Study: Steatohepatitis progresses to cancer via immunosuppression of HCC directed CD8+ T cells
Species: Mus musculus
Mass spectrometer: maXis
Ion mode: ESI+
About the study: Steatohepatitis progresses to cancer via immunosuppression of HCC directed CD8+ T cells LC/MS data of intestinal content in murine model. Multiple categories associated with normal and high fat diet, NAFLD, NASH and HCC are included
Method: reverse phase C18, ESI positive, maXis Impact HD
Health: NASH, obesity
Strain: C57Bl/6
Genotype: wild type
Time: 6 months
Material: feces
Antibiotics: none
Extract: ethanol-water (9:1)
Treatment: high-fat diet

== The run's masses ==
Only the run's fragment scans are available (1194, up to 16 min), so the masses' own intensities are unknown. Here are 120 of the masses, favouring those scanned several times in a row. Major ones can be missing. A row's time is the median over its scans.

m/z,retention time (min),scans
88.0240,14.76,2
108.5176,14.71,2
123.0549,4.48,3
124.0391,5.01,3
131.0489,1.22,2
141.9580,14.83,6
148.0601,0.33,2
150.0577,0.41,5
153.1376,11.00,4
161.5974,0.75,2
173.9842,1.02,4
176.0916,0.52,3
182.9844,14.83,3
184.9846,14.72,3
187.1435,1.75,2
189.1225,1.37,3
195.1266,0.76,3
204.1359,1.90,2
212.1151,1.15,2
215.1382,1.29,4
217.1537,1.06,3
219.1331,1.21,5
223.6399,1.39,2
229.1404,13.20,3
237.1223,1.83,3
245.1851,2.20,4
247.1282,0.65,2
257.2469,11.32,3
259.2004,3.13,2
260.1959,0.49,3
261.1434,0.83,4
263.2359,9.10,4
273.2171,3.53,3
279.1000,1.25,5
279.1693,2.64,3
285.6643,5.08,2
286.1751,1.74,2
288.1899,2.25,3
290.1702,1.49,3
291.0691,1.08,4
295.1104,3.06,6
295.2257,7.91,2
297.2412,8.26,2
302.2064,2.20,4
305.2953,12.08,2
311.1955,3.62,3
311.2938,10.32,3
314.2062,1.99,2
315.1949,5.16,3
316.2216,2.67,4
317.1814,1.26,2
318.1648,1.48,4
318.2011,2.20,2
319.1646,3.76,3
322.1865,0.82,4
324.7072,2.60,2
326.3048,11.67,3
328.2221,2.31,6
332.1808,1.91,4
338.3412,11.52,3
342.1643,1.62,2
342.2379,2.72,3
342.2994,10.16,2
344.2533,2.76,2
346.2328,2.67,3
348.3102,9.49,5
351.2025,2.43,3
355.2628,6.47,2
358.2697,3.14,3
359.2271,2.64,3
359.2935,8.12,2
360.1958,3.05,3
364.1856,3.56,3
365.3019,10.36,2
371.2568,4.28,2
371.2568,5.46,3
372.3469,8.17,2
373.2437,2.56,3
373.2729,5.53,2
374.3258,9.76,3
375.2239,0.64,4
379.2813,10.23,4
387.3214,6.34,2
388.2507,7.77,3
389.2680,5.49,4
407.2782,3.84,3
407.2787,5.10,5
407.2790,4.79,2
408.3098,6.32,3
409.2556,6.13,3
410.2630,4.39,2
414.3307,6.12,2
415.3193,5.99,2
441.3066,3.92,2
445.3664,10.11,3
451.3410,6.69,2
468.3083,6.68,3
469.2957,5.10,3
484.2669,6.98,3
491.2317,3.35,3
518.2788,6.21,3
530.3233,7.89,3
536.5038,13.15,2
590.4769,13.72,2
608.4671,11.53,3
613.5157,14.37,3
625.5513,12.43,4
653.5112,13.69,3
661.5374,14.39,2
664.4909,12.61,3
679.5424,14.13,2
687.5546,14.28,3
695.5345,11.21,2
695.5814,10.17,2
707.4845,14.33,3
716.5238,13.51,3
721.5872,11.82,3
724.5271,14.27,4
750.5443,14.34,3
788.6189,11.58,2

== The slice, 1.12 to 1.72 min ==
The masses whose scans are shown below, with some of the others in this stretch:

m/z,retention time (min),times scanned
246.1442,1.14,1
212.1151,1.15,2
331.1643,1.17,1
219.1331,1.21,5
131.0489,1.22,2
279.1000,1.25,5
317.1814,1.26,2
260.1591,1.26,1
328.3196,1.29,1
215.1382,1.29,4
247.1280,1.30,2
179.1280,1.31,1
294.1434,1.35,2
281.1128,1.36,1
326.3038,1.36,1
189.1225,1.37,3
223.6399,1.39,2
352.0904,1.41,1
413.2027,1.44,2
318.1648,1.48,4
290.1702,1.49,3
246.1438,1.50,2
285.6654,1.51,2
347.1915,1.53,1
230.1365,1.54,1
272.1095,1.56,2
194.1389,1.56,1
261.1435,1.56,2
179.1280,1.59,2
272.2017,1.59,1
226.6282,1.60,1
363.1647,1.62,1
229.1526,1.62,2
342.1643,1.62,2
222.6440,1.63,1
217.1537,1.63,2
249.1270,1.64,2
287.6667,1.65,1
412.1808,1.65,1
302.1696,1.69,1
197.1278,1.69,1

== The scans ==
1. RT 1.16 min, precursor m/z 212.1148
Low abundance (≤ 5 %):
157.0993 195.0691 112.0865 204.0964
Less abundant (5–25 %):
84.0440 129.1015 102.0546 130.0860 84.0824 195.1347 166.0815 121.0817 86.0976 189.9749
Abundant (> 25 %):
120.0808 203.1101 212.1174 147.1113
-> Small ions: 120.0808 C8H10N+. No confident formula. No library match.

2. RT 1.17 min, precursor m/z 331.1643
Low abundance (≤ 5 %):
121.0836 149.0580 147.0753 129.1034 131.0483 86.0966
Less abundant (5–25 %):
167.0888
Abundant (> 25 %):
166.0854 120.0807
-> The ion is C18H23N2O4+. (p = 1.00). Class: Carboxylic acids and derivatives.
Assigned peaks:
- 120.0807 C8H10N+
- 166.0854 C9H12NO2+ (C9H11NO2 lost)

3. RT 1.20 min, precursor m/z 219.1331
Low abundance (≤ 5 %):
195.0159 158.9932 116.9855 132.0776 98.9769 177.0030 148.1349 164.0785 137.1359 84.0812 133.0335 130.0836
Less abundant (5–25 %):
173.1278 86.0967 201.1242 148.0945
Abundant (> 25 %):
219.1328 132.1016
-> C9H19N2O4+; most likely C9H18N2O4 as [M+H]+. No structure assigned. (p = 0.95). Class: Carboxylic acids and derivatives.
Chance of each structure for C9H18N2O4 [M+H]+:
- Serylleucine, CC(C)CC(NC(=O)C(N)CO)C(=O)O: 0.33
- Ser-Ile, CCC(C)C(NC(=O)C(N)CO)C(=O)O: 0.09
- not listed: 0.58
Assigned peaks:
- 84.0812 C5H10N+ (C4H9NO4 lost)
- 86.0967 C5H12N+ (C4H7NO4 lost)
- 132.1016 C6H14NO2+ (C3H5NO2 lost)
- 173.1278 C8H17N2O2+ (CH2O2 lost)
- 219.1328 C9H19N2O4+ precursor

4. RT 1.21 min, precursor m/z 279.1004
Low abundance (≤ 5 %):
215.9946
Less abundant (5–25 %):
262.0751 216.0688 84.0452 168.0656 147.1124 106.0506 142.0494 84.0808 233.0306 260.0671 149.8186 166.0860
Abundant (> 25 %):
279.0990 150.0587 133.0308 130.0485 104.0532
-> Formula C10H18N2O5S, ion [M+H]+. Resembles gamma-Glutamylmethionine (CSCCC(NC(=O)CCC(N)C(=O)O)C(=O)O) but not peak for peak; possibly an isomer. Class: Carboxylic acids and derivatives.
Assigned peaks:
- 84.0452 C4H6NO+ (C6H13NO4S lost)
- 104.0532 C4H10NS+ (C6H9NO5 lost)
- 133.0308 C5H9O2S+ (C5H10N2O3 lost)
- 150.0587 C5H12NO2S+ (C5H7NO3 lost)
- 168.0656 C8H10NO3+
- 216.0688 C9H14NO3S+ (CH5NO2 lost)
- 262.0751 C10H16NO5S+ (NH3 lost)
- 279.0990 C10H19N2O5S+ precursor

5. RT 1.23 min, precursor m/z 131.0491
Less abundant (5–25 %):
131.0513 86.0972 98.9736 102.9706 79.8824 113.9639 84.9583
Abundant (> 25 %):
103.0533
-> Mass differences fit CO to 103.0533. Small ions: 103.0533 C8H7+. No confident formula. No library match.

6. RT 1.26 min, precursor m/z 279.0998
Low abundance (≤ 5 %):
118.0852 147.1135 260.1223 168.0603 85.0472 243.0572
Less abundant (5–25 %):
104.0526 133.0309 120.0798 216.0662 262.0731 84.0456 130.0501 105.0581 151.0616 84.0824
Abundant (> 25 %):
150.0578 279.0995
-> C10H18N2O5S, [M+H]+: gamma-Glutamylmethionine or an isomer (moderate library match). CSCCC(NC(=O)CCC(N)C(=O)O)C(=O)O.
Assigned peaks:
- 104.0526 C4H10NS+ (C6H9NO5 lost)
- 130.0501 C5H8NO3+ (C5H11NO2S lost)
- 133.0309 C5H9O2S+ (C5H10N2O3 lost)
- 150.0578 C5H12NO2S+ (C5H7NO3 lost)
- 262.0731 C10H16NO5S+ (NH3 lost)
- 279.0995 C10H19N2O5S+ precursor

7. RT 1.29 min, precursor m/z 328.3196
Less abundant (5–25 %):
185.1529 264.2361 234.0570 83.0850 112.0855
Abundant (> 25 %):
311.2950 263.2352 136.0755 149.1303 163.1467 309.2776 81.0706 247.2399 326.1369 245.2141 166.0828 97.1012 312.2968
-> Ion formula probably C20H42NO2+. Some main peaks are unassigned, so the spectrum may be mixed.

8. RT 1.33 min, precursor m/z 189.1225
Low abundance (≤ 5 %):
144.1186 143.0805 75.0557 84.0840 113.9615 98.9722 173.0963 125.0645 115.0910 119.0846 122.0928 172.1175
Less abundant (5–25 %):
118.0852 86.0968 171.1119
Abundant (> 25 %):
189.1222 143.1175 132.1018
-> C8H17N2O3+; most likely C8H16N2O3 as [M+H]+. No structure assigned. (p = 0.98). Class: Carboxylic acids and derivatives.
Chance of each structure for C8H16N2O3 [M+H]+:
- Gly-Ile, CCC(C)C(NC(=O)CN)C(=O)O: 0.17
- not listed: 0.83
Assigned peaks:
- 86.0968 C5H12N+ (C3H5NO3 lost)
- 118.0852 C5H12NO2+ (C3H5NO lost)
- 132.1018 C6H14NO2+ (C2H3NO lost)
- 143.1175 C7H15N2O+ (CH2O2 lost)
- 171.1119 C8H15N2O2+ (H2O lost)
- 189.1222 C8H17N2O3+ precursor

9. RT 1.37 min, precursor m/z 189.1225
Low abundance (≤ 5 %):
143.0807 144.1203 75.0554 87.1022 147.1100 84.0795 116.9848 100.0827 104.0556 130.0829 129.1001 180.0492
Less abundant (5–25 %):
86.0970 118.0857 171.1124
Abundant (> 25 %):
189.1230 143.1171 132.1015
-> The ion is C8H17N2O3+. (p = 1.00). Class: Carboxylic acids and derivatives.
Assigned peaks:
- 86.0970 C5H12N+ (C3H5NO3 lost)
- 118.0857 C5H12NO2+ (C3H5NO lost)
- 132.1015 C6H14NO2+ (C2H3NO lost)
- 143.0807 C6H11N2O2+ (C2H6O lost)
- 143.1171 C7H15N2O+ (CH2O2 lost)
- 171.1124 C8H15N2O2+ (H2O lost)
- 189.1230 C8H17N2O3+ precursor

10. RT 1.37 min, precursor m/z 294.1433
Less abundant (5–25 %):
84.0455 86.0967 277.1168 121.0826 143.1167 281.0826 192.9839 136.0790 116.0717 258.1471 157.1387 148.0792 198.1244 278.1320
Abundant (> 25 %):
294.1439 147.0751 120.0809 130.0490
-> Tentatively Phe-Gln, NC(=O)CCC(NC(=O)C(N)Cc1ccccc1)C(=O)O or a related isomer (C14H19N3O4, [M+H]+). (p = 0.58). Class: Carboxylic acids and derivatives.
Chance of each structure for C14H19N3O4 [M+H]+:
- Phe-Gln, NC(=O)CCC(NC(=O)C(N)Cc1ccccc1)C(=O)O: 0.38
- not listed: 0.62
Assigned peaks:
- 86.0967 C5H12N+
- 120.0809 C8H10N+ (C6H10N2O4 lost)
- 130.0490 C5H8NO3+ (C9H12N2O lost)
- 143.1167 C7H15N2O+ (C7H5NO3 lost)
- 147.0751 C5H11N2O3+ (C9H9NO lost)
- 277.1168 C14H17N2O4+ (NH3 lost)
- 294.1439 C14H20N3O4+ precursor

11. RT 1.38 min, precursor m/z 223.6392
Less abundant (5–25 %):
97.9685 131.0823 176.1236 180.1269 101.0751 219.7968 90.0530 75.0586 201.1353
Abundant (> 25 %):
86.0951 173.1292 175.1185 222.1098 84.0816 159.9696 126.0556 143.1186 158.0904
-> No confident formula. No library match.

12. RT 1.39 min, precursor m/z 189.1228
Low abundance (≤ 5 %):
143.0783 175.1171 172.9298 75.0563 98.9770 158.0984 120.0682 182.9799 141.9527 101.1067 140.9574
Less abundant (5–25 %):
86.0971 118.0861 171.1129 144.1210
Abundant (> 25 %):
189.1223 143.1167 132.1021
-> The ion is C8H17N2O3+. (p = 1.00). Class: Carboxylic acids and derivatives.
Assigned peaks:
- 86.0971 C5H12N+ (C3H5NO3 lost)
- 118.0861 C5H12NO2+ (C3H5NO lost)
- 132.1021 C6H14NO2+ (C2H3NO lost)
- 143.1167 C7H15N2O+ (CH2O2 lost)
- 171.1129 C8H15N2O2+ (H2O lost)
- 189.1223 C8H17N2O3+ precursor

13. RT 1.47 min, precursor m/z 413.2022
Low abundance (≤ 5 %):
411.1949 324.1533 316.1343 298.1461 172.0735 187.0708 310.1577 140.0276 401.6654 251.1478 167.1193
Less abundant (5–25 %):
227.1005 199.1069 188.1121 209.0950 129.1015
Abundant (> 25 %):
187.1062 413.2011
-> The ion is C18H29N4O7+. This scan alone may not settle the call.

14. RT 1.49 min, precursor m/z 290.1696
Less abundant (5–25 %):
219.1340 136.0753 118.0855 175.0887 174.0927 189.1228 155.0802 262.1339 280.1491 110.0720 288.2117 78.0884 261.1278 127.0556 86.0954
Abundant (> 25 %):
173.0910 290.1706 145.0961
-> Ion formula probably C12H24N3O5+. This scan alone may not settle the call. (p = 0.68).
Assigned peaks:
- 86.0954 C5H12N+
- 118.0855 C5H12NO2+ (C7H12N2O3 lost)
- 136.0753 C8H10NO+
- 145.0961 C6H13N2O2+ (C6H11NO3 lost)
- 155.0802 C7H11N2O2+ (C5H13NO3 lost)
- 173.0910 C7H13N2O3+ (C5H11NO2 lost)
- 189.1228 C8H17N2O3+ (C4H7NO2 lost)
- 219.1340 C9H19N2O4+ (C3H5NO lost)
- 290.1706 C12H24N3O5+ precursor

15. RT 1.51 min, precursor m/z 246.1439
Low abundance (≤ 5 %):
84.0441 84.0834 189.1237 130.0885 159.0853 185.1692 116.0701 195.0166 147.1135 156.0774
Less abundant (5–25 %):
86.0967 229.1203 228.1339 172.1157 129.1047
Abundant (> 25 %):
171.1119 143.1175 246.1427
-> C10H20N3O4+; most likely C10H19N3O4 as [M+H]+. No structure assigned. (p = 0.98). Class: Carboxylic acids and derivatives.
Assigned peaks:
- 84.0441 C4H6NO+ (C6H14N2O3 lost)
- 86.0967 C5H12N+ (C5H8N2O4 lost)
- 143.1175 C7H15N2O+ (C3H5NO3 lost)
- 171.1119 C8H15N2O2+ (C2H5NO2 lost)
- 189.1237 C8H17N2O3+ (C2H3NO lost)
- 228.1339 C10H18N3O3+ (H2O lost)
- 246.1427 C10H20N3O4+ precursor

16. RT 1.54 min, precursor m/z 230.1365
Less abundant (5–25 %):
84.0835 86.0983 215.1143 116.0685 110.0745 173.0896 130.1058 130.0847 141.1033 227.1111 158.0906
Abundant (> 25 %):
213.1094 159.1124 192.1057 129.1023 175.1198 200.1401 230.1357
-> Mass differences fit NH3 to 213.1094. No confident formula. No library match.

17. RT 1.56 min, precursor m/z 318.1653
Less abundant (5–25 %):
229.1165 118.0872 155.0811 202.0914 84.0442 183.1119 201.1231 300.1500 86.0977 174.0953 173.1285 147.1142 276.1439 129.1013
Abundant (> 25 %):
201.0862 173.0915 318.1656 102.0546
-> C13H24N3O6+; most likely C13H23N3O6 as [M+H]+. No structure assigned. (p = 0.97).
Assigned peaks:
- 84.0442 C4H6NO+
- 102.0546 C4H8NO2+
- 129.1013 C6H13N2O+ (C7H11NO5 lost)
- 155.0811 C7H11N2O2+ (C6H13NO4 lost)
- 173.0915 C7H13N2O3+ (C6H11NO3 lost)
- 173.1285 C8H17N2O2+ (C5H7NO4 lost)
- 183.1119 C9H15N2O2+ (C4H9NO4 lost)
- 201.0862 C8H13N2O4+ (C5H11NO2 lost)
- 201.1231 C9H17N2O3+ (C4H7NO3 lost)
- 229.1165 C10H17N2O4+ (C3H7NO2 lost)
- 276.1439 C12H22NO6+ (CH2N2 lost)
- 318.1656 C13H24N3O6+ precursor

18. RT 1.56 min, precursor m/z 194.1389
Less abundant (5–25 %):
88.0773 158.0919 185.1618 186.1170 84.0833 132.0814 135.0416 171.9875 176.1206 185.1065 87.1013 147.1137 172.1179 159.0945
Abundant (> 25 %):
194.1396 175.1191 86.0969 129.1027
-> Small ions: 129.1027 C6H13N2O+, 86.0969 C5H12N+. Formula candidates: C8H20NO4+ 0.09. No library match.

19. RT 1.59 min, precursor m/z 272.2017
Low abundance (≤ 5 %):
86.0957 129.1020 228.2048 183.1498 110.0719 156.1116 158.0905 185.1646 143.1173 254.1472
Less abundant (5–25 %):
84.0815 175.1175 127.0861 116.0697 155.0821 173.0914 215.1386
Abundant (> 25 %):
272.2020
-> Small ions: 86.0957 C5H12N+, 84.0815 C5H10N+. No confident formula. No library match.

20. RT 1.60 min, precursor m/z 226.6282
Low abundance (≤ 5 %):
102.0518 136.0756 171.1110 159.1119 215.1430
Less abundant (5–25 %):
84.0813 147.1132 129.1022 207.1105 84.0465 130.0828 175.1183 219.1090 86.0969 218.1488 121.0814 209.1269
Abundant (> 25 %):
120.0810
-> No confident formula. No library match.

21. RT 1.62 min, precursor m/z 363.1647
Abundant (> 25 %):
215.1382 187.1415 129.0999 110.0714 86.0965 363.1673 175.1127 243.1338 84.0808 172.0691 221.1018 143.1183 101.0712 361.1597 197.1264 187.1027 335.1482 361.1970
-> Small ions: 143.1183 C7H15N2O+, 101.0712 C4H9N2O+, 86.0965 C5H12N+, 84.0808 C5H10N+. No confident formula. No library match.

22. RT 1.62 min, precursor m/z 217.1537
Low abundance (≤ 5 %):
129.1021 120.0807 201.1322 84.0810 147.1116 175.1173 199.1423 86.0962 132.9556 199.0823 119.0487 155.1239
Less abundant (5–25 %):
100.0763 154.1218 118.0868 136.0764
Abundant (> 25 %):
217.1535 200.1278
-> C10H21N2O3+; most likely C10H20N2O3 as [M+H]+. No structure assigned. (p = 0.98). Class: Carboxylic acids and derivatives.
Chance of each structure for C10H20N2O3 [M+H]+:
- 2-(5-aminopentanoylamino)-3-methylbutanoic acid, CC(C)C(NC(=O)CCCCN)C(=O)O: 0.34
- not listed: 0.66
Assigned peaks:
- 84.0810 C5H10N+ (C5H11NO3 lost)
- 86.0962 C5H12N+ (C5H9NO3 lost)
- 100.0763 C5H10NO+ (C5H11NO2 lost)
- 118.0868 C5H12NO2+ (C5H9NO lost)
- 120.0807 C8H10N+
- 129.1021 C6H13N2O+ (C4H8O2 lost)
- 147.1116 C6H15N2O2+ (C4H6O lost)
- 154.1218 C9H16NO+ (CH5NO2 lost)
- 200.1278 C10H18NO3+ (NH3 lost)
- 217.1535 C10H21N2O3+ precursor

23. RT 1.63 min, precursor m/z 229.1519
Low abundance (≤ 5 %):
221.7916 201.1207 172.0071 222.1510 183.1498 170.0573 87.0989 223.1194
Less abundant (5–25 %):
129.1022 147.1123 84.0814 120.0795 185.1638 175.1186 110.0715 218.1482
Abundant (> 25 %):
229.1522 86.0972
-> Mass differences fit C2H4 to 201.1207. Small ions: 147.1123 C6H15N2O2+. No confident formula. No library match.

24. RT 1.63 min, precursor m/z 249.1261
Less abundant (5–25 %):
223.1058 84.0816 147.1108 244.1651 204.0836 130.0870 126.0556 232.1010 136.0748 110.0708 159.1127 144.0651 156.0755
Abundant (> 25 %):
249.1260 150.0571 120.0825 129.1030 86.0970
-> The ion is C10H21N2O3S+. This scan alone may not settle the call.

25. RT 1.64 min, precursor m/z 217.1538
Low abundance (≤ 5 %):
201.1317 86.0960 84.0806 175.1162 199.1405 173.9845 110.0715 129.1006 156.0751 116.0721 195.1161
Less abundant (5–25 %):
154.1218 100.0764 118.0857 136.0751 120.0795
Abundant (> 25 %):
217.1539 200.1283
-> C10H21N2O3+; most likely C10H20N2O3 as [M+H]+. No structure assigned. (p = 0.99). Class: Carboxylic acids and derivatives.
Chance of each structure for C10H20N2O3 [M+H]+:
- 2-(5-aminopentanoylamino)-3-methylbutanoic acid, CC(C)C(NC(=O)CCCCN)C(=O)O: 0.34
- not listed: 0.66
Assigned peaks:
- 84.0806 C5H10N+ (C5H11NO3 lost)
- 86.0960 C5H12N+ (C5H9NO3 lost)
- 100.0764 C5H10NO+ (C5H11NO2 lost)
- 118.0857 C5H12NO2+ (C5H9NO lost)
- 120.0795 C8H10N+
- 136.0751 C8H10NO+
- 154.1218 C9H16NO+ (CH5NO2 lost)
- 200.1283 C10H18NO3+ (NH3 lost)
- 217.1539 C10H21N2O3+ precursor

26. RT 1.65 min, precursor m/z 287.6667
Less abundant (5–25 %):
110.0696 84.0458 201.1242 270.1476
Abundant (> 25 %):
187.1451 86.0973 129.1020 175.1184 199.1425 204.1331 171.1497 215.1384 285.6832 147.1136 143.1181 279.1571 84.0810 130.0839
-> Small ions: 84.0810 C5H10N+. No confident formula. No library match.

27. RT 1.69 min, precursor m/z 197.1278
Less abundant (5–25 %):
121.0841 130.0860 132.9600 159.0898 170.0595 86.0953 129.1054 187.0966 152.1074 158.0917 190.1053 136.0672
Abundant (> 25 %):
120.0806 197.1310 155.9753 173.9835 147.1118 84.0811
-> Small ions: 152.1074 C9H14NO+, 130.0860 C6H12NO2+, 120.0806 C8H10N+, 84.0811 C5H10N+. No confident formula. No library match.

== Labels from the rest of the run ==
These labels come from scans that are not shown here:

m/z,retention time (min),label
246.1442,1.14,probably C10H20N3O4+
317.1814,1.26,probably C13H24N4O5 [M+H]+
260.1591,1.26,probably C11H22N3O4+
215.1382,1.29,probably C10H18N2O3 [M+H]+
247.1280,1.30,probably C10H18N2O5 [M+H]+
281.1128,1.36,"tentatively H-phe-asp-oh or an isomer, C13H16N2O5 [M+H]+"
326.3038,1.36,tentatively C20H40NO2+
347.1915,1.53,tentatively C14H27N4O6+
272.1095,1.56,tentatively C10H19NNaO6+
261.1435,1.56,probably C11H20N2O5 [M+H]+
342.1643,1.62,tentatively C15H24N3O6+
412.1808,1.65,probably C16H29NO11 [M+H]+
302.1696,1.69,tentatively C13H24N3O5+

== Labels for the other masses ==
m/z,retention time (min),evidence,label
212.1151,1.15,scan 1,unknown
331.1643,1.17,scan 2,C18H23N2O4+
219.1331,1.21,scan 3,probably C9H18N2O4 [M+H]+
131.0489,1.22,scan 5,unknown
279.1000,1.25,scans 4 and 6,"tentatively gamma-Glutamylmethionine or an isomer, C10H18N2O5S [M+H]+"
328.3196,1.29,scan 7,tentatively C20H42NO2+ (the spectrum may be mixed)
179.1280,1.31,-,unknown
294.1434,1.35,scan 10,"tentatively Phe-Gln or an isomer, C14H19N3O4 [M+H]+"
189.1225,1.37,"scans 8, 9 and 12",probably C8H16N2O3 [M+H]+
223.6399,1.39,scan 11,unknown
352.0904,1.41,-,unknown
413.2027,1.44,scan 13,probably C18H29N4O7+
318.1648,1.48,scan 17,probably C13H23N3O6 [M+H]+
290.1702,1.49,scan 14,tentatively C12H24N3O5+
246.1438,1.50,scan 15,probably C10H19N3O4 [M+H]+
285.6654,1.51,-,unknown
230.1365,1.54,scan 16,unknown
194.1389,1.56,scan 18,unknown
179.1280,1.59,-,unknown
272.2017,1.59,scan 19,unknown
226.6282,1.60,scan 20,unknown
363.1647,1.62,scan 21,unknown
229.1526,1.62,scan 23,unknown
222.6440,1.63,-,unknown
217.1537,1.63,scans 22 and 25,probably C10H20N2O3 [M+H]+
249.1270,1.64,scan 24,probably C10H21N2O3S+
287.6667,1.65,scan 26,unknown
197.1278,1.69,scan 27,unknown